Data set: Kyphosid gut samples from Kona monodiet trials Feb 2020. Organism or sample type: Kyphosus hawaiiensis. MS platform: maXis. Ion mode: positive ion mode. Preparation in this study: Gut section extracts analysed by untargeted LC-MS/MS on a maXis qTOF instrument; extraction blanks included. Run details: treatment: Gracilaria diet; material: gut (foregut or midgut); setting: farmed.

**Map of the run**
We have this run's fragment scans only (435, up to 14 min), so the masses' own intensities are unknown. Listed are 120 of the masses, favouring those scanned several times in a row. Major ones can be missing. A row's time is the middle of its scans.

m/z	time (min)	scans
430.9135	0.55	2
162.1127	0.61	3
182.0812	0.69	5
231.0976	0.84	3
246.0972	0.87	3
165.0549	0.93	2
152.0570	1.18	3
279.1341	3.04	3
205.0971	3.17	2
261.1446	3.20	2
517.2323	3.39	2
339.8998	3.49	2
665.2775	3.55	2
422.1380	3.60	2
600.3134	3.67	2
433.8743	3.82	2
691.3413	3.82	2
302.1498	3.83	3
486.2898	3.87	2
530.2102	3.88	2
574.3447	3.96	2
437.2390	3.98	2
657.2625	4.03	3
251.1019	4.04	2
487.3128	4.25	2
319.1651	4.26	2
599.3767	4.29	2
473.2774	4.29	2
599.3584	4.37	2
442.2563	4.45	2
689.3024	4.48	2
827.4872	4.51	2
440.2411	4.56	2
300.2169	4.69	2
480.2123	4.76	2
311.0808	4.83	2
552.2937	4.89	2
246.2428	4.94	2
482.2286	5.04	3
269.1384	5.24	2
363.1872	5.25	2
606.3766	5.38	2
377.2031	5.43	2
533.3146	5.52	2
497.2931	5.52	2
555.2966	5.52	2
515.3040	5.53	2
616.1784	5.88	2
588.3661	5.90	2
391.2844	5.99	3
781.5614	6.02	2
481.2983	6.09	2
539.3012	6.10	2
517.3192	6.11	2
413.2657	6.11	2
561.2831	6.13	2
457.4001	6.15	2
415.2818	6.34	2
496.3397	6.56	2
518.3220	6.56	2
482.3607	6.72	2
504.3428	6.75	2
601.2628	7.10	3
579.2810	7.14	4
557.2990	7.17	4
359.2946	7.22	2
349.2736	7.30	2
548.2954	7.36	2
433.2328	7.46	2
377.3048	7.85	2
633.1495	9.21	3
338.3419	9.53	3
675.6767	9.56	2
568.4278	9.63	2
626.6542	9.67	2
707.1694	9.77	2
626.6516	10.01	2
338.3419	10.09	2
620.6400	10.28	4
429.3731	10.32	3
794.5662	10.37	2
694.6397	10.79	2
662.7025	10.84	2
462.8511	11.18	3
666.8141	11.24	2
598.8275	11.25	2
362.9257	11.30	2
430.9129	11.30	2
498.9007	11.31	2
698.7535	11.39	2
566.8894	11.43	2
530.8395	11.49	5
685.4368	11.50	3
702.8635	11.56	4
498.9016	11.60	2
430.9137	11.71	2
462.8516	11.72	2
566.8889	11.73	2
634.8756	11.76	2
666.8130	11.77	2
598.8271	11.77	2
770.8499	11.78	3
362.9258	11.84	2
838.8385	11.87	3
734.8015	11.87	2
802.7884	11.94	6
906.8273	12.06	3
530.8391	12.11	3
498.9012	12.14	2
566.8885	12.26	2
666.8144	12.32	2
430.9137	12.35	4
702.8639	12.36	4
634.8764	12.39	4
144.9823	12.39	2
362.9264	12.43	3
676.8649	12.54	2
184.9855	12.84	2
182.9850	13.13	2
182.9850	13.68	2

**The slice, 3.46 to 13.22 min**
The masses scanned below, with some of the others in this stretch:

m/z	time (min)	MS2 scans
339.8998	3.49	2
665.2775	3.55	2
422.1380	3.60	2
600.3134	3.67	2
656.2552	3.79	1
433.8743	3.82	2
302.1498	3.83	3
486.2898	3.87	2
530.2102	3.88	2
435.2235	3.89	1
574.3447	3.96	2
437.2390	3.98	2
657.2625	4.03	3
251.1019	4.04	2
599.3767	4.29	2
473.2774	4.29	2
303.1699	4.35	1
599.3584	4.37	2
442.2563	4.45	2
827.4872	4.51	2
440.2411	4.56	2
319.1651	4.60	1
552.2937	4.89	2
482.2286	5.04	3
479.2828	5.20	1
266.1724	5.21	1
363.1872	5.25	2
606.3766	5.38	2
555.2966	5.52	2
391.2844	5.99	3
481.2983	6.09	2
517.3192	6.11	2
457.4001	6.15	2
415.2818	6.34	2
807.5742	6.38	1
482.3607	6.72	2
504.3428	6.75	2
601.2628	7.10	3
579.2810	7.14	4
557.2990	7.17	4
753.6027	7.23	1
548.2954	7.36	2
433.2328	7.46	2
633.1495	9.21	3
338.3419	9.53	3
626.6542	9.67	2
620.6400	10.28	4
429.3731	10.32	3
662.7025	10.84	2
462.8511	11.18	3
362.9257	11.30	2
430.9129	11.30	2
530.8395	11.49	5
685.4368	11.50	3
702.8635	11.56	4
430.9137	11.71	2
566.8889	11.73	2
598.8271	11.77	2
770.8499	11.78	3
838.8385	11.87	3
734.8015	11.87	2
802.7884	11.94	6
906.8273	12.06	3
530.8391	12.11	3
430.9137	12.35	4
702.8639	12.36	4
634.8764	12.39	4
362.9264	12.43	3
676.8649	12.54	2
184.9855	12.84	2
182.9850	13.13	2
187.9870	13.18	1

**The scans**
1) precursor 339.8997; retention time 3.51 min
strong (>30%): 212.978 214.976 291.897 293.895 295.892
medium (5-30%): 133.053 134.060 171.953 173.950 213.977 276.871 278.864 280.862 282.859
Reads as inorganic or metal-containing ion. Confidence 0.80.

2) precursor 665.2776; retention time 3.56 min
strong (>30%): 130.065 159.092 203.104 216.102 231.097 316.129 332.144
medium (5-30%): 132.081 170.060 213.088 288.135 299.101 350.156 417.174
Likely formula C29H40N6O12 ([M+H]+, ion C29H41N6O12+). Confidence 0.98. Class: Polypeptides.
Peak assignments:
  130.065 = C9H8N+
  132.081 = C9H10N+
  159.092 = C10H11N2+
  170.060 = C11H8NO+
  203.104 = C8H15N2O4+
  213.088 = C9H13N2O4+
  216.102 = C11H12N4O+•
  231.097 = C7H13N5O4+•
  288.135 = C15H18N3O3+
  299.101 = C11H15N4O6+
  332.144 = C25H18N+
Candidates for C29H40N6O12 [M+H]+, with the chance of each:
  CC(O)C(NC(=O)C(CCC(=O)O)NC(=O)C(NC(=O)C(CCC(=O)O)NC(=O)C(N)Cc1c[nH]c2ccccc12)C(C)O)C(=O)O (in silico), p=23%
  not listed, p=77%

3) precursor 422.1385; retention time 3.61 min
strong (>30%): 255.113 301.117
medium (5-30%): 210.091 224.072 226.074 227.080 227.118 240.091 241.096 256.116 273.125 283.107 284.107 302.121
Likely formula C19H23N3O6S ([M+H]+, ion C19H24N3O6S+).

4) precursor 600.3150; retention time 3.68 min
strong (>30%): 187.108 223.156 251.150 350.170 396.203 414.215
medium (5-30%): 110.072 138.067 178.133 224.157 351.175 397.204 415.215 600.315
Likely formula C29H41N7O7 ([M+H]+, ion C29H42N7O7+). Confidence 0.94. Class: Polypeptides.
Peak assignments:
  110.072 = C5H8N3+
  138.067 = C6H8N3O+
  187.108 = C8H15N2O3+
  251.150 = C11H23O6+
  350.170 = C12H24N5O7+
  396.203 = C20H30NO7+
  414.215 = C21H28N5O4+
  600.315 = C29H42N7O7+ (precursor)
Candidates for C29H41N7O7 [M+H]+, with the chance of each:
  CCC(C)C(NC(=O)C(N)Cc1cnc[nH]1)C(=O)NC(Cc1ccc(O)cc1)C(=O)N1CCCC1C(=O)NC(C)C(=O)O (in silico), p=10%
  CC(C)CC(NC(=O)C(N)Cc1cnc[nH]1)C(=O)NC(Cc1ccc(O)cc1)C(=O)N1CCCC1C(=O)NC(C)C(=O)O (in silico), p=4%
  not listed, p=86%

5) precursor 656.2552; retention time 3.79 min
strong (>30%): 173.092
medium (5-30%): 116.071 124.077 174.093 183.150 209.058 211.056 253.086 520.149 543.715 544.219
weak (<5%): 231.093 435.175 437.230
Small ions: 124.077 C7H10NO+, 116.071 C5H10NO2+. No formula scored well. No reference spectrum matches.

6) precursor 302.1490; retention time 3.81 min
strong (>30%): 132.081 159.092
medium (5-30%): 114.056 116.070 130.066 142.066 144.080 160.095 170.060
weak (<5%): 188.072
[M+H]+ of C16H19N3O3; probably trp-pro, NC(Cc1c[nH]c2ccccc12)C(=O)N1CCCC1C(=O)O or a near isomer. Confidence 0.85. Class: Carboxylic acids and derivatives.
Peak assignments:
  114.056 = C5H8NO2+
  130.066 = C9H8N+
  132.081 = C9H10N+
  142.066 = C10H8N+
  144.080 = C10H10N+
  159.092 = C10H11N2+
  170.060 = C11H8NO+
  188.072 = C11H10NO2+

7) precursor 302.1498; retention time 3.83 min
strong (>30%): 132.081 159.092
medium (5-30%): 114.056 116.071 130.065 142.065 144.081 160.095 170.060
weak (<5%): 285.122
[M+H]+ of C16H19N3O3; probably trp-pro, NC(Cc1c[nH]c2ccccc12)C(=O)N1CCCC1C(=O)O or a near isomer. Confidence 0.85. Class: Carboxylic acids and derivatives.
Peak assignments:
  114.056 = C5H8NO2+
  116.071 = C5H10NO2+
  130.065 = C9H8N+
  132.081 = C9H10N+
  142.065 = C10H8N+
  144.081 = C10H10N+
  159.092 = C10H11N2+
  170.060 = C11H8NO+

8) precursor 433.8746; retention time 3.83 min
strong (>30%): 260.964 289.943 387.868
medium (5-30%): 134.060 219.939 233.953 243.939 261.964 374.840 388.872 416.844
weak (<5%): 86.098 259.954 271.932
Ion formula C14H10BrClNO2S3+; adduct and structure open.

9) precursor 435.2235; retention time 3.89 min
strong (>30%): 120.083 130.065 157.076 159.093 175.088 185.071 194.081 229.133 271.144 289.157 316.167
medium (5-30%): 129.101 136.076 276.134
Tentative composition C21H31N4O6+. This ion alone may not settle the call. Confidence 0.51.
Peak assignments:
  130.065 = C9H8N+
  136.076 = C8H10NO+
  157.076 = C10H9N2+
  159.093 = C10H11N2+
  175.088 = C10H11N2O+
  185.071 = C11H9N2O+
  194.081 = C8H10N4O2+•
  271.144 = C13H21NO5+•
  276.134 = C14H18N3O3+
  316.167 = C17H22N3O3+

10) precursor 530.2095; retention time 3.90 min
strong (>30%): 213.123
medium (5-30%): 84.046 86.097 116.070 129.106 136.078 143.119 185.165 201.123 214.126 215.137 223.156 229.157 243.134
Small ions: 86.097 C5H12N+. No formula scored well. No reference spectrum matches.

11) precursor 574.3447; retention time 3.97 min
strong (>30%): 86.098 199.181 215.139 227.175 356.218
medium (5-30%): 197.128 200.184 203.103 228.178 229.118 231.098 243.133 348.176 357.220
Likely formula C26H47N5O9 ([M+H]+, ion C26H48N5O9+). Confidence 1.00.
Peak assignments:
  86.098 = C5H12N+
  197.128 = C8H15N5O+•
  199.181 = C11H23N2O+
  203.103 = C8H15N2O4+
  215.139 = C10H19N2O3+
  231.098 = C9H15N2O5+
  243.133 = C9H17N5O3+•

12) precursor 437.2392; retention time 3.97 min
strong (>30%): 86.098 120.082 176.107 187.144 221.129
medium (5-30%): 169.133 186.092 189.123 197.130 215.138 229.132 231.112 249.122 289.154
Likely formula C21H32N4O6 ([M+H]+, ion C21H33N4O6+). Confidence 0.97. Class: Polypeptides.
Peak assignments:
  120.082 = C8H10N+
  169.133 = C9H17N2O+
  176.107 = C11H14NO+
  186.092 = C12H12NO+
  197.130 = C10H17N2O2+
  221.129 = C12H17N2O2+

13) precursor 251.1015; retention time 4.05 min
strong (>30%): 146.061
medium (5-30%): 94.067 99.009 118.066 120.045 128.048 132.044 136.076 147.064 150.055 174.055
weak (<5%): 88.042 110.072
[M+H]+ of C12H14N2O4, probably 2-acetamido-4-(2-aminophenyl)-4-oxobutanoic acid, CC(=O)NC(CC(=O)c1ccccc1N)C(=O)O. Confidence 0.85. Class: Organooxygen compounds.
Peak assignments:
  118.066 = C8H8N+
  120.045 = C7H6NO+ (*C(=O)c1ccccc1N)
  136.076 = C8H10NO+ (*CC(=O)c1ccccc1N)
  146.061 = C9H8NO+
  150.055 = C8H8NO2+
  174.055 = C10H8NO2+
Candidates for C12H14N2O4 [M+H]+, with the chance of each:
  2-acetamido-4-(2-aminophenyl)-4-oxobutanoic acid, CC(=O)NC(CC(=O)c1ccccc1N)C(=O)O, p=85%
  not listed, p=15%

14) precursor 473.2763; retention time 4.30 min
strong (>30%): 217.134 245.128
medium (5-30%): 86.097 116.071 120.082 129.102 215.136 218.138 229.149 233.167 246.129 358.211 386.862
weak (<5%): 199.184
Small ions: 129.102 C6H13N2O+, 120.082 C8H10N+, 116.071 C5H10NO2+, 86.097 C5H12N+. No formula scored well. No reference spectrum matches.

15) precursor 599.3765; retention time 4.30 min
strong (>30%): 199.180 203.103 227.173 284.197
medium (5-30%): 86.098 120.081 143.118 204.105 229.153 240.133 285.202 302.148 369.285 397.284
Likely formula C28H50N6O8 ([M+H]+, ion C28H51N6O8+). Confidence 0.84. Class: Polypeptides.
Peak assignments:
  120.081 = C8H10N+
  143.118 = C7H15N2O+
  284.197 = C14H26N3O3+
  397.284 = C22H39NO5+•

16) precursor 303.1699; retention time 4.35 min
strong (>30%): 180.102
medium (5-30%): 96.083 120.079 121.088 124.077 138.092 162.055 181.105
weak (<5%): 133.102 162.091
Tentative composition C17H23N2O3+. Confidence 0.53.
Peak assignments:
  124.077 = C7H10NO+
  133.102 = C10H13+
  138.092 = C8H12NO+
  162.055 = C9H8NO2+
  162.091 = C10H12NO+
  180.102 = C10H14NO2+

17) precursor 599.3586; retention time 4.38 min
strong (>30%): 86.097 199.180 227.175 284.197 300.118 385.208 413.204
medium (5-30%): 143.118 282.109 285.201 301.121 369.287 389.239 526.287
Small ions: 143.118 C7H15N2O+. No formula scored well. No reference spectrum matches.

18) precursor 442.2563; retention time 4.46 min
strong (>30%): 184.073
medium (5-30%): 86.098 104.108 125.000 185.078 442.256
A weak lead: LPC 11:0;O, C19H40NO8P, [M+H]+. Confidence 0.62.
Peak assignments:
  104.108 = C5H14NO+
  125.000 = C2H6O4P+
  184.073 = C5H15NO4P+
  442.256 = C19H41NO8P+ (precursor)

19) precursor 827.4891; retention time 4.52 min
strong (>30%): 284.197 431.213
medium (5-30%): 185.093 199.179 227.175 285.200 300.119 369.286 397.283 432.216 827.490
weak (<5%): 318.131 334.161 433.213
Tentative composition C38H67N8O12+. Confidence 0.69.
Peak assignments:
  185.093 = C8H13N2O3+
  284.197 = C14H26N3O3+
  300.119 = C10H16N6O5+•
  318.131 = C12H20N3O7+
  334.161 = C25H20N+
  369.286 = C17H35N7O2+•
  827.490 = C38H67N8O12+ (precursor)

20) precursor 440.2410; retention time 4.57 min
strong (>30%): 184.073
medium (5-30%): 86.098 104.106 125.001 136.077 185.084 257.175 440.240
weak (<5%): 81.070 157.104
A weak lead: PC 11:0, C19H38NO8P, [M+H]+. Confidence 0.92.
Peak assignments:
  81.070 = C6H9+
  86.098 = C5H12N+
  104.106 = C5H14NO+
  125.001 = C2H6O4P+
  136.077 = C8H10NO+
  184.073 = C5H15NO4P+
  257.175 = C14H25O4+
  440.240 = C19H39NO8P+ (precursor)

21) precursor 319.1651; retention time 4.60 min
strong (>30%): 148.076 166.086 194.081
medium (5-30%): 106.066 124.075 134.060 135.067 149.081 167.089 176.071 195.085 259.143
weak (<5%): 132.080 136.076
Likely formula C17H22N2O4 ([M+H]+, ion C17H23N2O4+). Confidence 0.88.
Peak assignments:
  106.066 = C7H8N+
  134.060 = C8H8NO+
  136.076 = C8H10NO+
  148.076 = C9H10NO+
  166.086 = C9H12NO2+
  176.071 = C10H10NO2+
  194.081 = C10H12NO3+

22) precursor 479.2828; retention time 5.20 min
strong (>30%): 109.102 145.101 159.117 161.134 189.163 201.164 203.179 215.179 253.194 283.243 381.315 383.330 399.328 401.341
Tentative composition C27H43O5S+. This ion alone may not settle the call. Confidence 0.61.
Peak assignments:
  109.102 = C8H13+
  145.101 = C11H13+
  159.117 = C12H15+
  161.134 = C12H17+
  201.164 = C15H21+
  203.179 = C15H23+
  215.179 = C16H23+
  283.243 = C21H31+
  399.328 = C27H43O2+

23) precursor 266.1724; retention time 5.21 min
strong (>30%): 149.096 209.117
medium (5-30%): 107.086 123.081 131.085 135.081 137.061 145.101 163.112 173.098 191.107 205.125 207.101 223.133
No formula scored well. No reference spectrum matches.

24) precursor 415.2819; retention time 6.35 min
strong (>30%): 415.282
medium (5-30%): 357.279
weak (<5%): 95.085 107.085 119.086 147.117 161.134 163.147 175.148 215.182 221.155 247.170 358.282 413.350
[M+Na]+ of C24H40O4; probably Deoxycholic acid, CC(CCC(=O)O)C1CCC2C3CCC4CC(O)CCC4(C)C3CC(O)C12C or a near isomer. Confidence 0.84. Class: Steroids and steroid derivatives.
Peak assignments:
  95.085 = C7H11+
  107.085 = C8H11+
  119.086 = C9H11+
  147.117 = C11H15+
  161.134 = C12H17+
  175.148 = C13H19+
  221.155 = C14H21O2+
  247.170 = C16H23O2+
  357.279 = C22H38NaO2+
  415.282 = C24H40NaO4+ (precursor)
Candidates for C24H40O4 [M+Na]+, with the chance of each:
  Deoxycholic acid, CC(CCC(=O)O)C1CCC2C3CCC4CC(O)CCC4(C)C3CC(O)C12C, p=32%
  CC(CCC(=O)O)C1CCC2C3CCC4CC(O)CCC4(C)C3C(O)CC12C, p=8%
  CC(CCC(=O)O)C1CC(O)C2C3CCC4CC(O)CCC4(C)C3CCC12C, p=4%
  Avideoxycholic acid, CC(CCC(=O)O)C1C(O)CC2C3CCC4CC(O)CCC4(C)C3CCC21C, p=4%
  1beta,3alpha-Dihydroxy-5beta-cholan-24-oic Acid, CC(CCC(=O)O)C1CCC2C3CCC4CC(O)CC(O)C4(C)C3CCC12C, p=3%
  not listed, p=49%

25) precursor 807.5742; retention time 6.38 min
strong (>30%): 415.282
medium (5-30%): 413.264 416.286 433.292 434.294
Appears at about the same time as scan 24, and the two masses fit one molecule, C24H40O4, as [M+Na]+ there and [2M+Na]+ here. The ion is then C48H80NaO8+.

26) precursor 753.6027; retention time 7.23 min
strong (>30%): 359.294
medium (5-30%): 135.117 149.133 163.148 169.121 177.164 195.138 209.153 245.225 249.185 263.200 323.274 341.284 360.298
Ion formula C48H81O6+; adduct and structure open.

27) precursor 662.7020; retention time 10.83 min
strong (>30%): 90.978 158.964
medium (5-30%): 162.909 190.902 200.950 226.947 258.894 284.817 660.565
Reads as inorganic or metal-containing ion. Confidence 0.80.

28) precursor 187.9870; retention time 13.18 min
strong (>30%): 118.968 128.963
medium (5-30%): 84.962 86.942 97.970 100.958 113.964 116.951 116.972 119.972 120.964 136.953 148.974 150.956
Reads as inorganic or metal-containing ion. Confidence 0.80.

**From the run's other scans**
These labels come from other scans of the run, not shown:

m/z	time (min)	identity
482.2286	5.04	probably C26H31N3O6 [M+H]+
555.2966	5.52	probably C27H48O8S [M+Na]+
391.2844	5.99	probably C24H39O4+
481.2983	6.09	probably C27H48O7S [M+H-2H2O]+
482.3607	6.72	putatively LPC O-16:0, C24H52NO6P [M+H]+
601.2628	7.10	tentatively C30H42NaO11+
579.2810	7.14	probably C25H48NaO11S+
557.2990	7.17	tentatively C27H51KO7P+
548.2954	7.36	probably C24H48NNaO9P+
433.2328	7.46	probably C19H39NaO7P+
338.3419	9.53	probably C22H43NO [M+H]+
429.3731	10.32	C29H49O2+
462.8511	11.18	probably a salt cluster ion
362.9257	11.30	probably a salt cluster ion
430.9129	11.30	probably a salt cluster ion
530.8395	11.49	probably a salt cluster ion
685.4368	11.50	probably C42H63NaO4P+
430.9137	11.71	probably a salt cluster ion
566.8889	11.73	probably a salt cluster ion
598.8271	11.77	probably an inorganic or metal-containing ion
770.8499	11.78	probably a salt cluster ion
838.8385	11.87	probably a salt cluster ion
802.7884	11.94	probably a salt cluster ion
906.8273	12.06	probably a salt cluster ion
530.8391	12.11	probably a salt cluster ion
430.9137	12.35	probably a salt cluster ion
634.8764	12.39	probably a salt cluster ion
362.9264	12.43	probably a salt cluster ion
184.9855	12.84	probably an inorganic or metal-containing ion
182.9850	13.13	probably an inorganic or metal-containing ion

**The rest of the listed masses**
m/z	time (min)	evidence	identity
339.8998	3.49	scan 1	probably an inorganic or metal-containing ion
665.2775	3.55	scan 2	probably C29H40N6O12 [M+H]+
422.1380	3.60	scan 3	probably C19H23N3O6S [M+H]+
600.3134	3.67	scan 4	probably C29H41N7O7 [M+H]+
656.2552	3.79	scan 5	no label
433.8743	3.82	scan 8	probably C14H10BrClNO2S3+
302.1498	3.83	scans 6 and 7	likely trp-pro or an isomer, C16H19N3O3 [M+H]+
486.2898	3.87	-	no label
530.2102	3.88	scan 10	no label
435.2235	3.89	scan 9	tentatively C21H31N4O6+
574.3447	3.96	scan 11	probably C26H47N5O9 [M+H]+
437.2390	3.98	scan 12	probably C21H32N4O6 [M+H]+
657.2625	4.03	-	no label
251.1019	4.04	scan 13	likely 2-acetamido-4-(2-aminophenyl)-4-oxobutanoic acid, C12H14N2O4 [M+H]+
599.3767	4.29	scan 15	probably C28H50N6O8 [M+H]+
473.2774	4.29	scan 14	no label
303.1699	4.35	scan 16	tentatively C17H23N2O3+
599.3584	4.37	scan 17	no label
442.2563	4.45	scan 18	tentatively LPC 11:0;O, C19H40NO8P [M+H]+
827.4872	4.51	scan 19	tentatively C38H67N8O12+
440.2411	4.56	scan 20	tentatively PC 11:0, C19H38NO8P [M+H]+
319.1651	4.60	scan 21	probably C17H22N2O4 [M+H]+
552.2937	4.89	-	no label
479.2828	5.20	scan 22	tentatively C27H43O5S+
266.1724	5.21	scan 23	no label
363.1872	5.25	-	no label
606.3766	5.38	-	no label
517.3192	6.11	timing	probably [M+H]+ of the molecule that gives 481.2983 (C27H48O7S)
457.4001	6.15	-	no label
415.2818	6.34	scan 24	likely Deoxycholic acid or an isomer, C24H40O4 [M+Na]+
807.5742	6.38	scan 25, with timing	probably [2M+Na]+ of the molecule that gives 415.2818 (likely Deoxycholic acid or an isomer)
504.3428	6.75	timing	probably [M+Na]+ of the molecule that gives 482.3607 (putatively LPC O-16:0)
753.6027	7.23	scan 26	probably C48H81O6+
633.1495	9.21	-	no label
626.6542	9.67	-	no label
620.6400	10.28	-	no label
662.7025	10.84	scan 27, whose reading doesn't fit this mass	no label
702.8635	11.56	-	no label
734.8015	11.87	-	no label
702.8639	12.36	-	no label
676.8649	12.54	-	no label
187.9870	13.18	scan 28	probably an inorganic or metal-containing ion

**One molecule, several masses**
- At 6.09 min, 2 masses probably come from one molecule, C27H48O7S: 481.2983 [M+H-2H2O]+ and 517.3192 [M+H]+.
- At 6.34 min, 2 masses probably come from one molecule, likely Deoxycholic acid or an isomer (C24H40O4): 415.2818 [M+Na]+ and 807.5742 [2M+Na]+.
- At 6.72 min, 2 masses probably come from one molecule, putatively LPC O-16:0 (C24H52NO6P): 482.3607 [M+H]+ and 504.3428 [M+Na]+.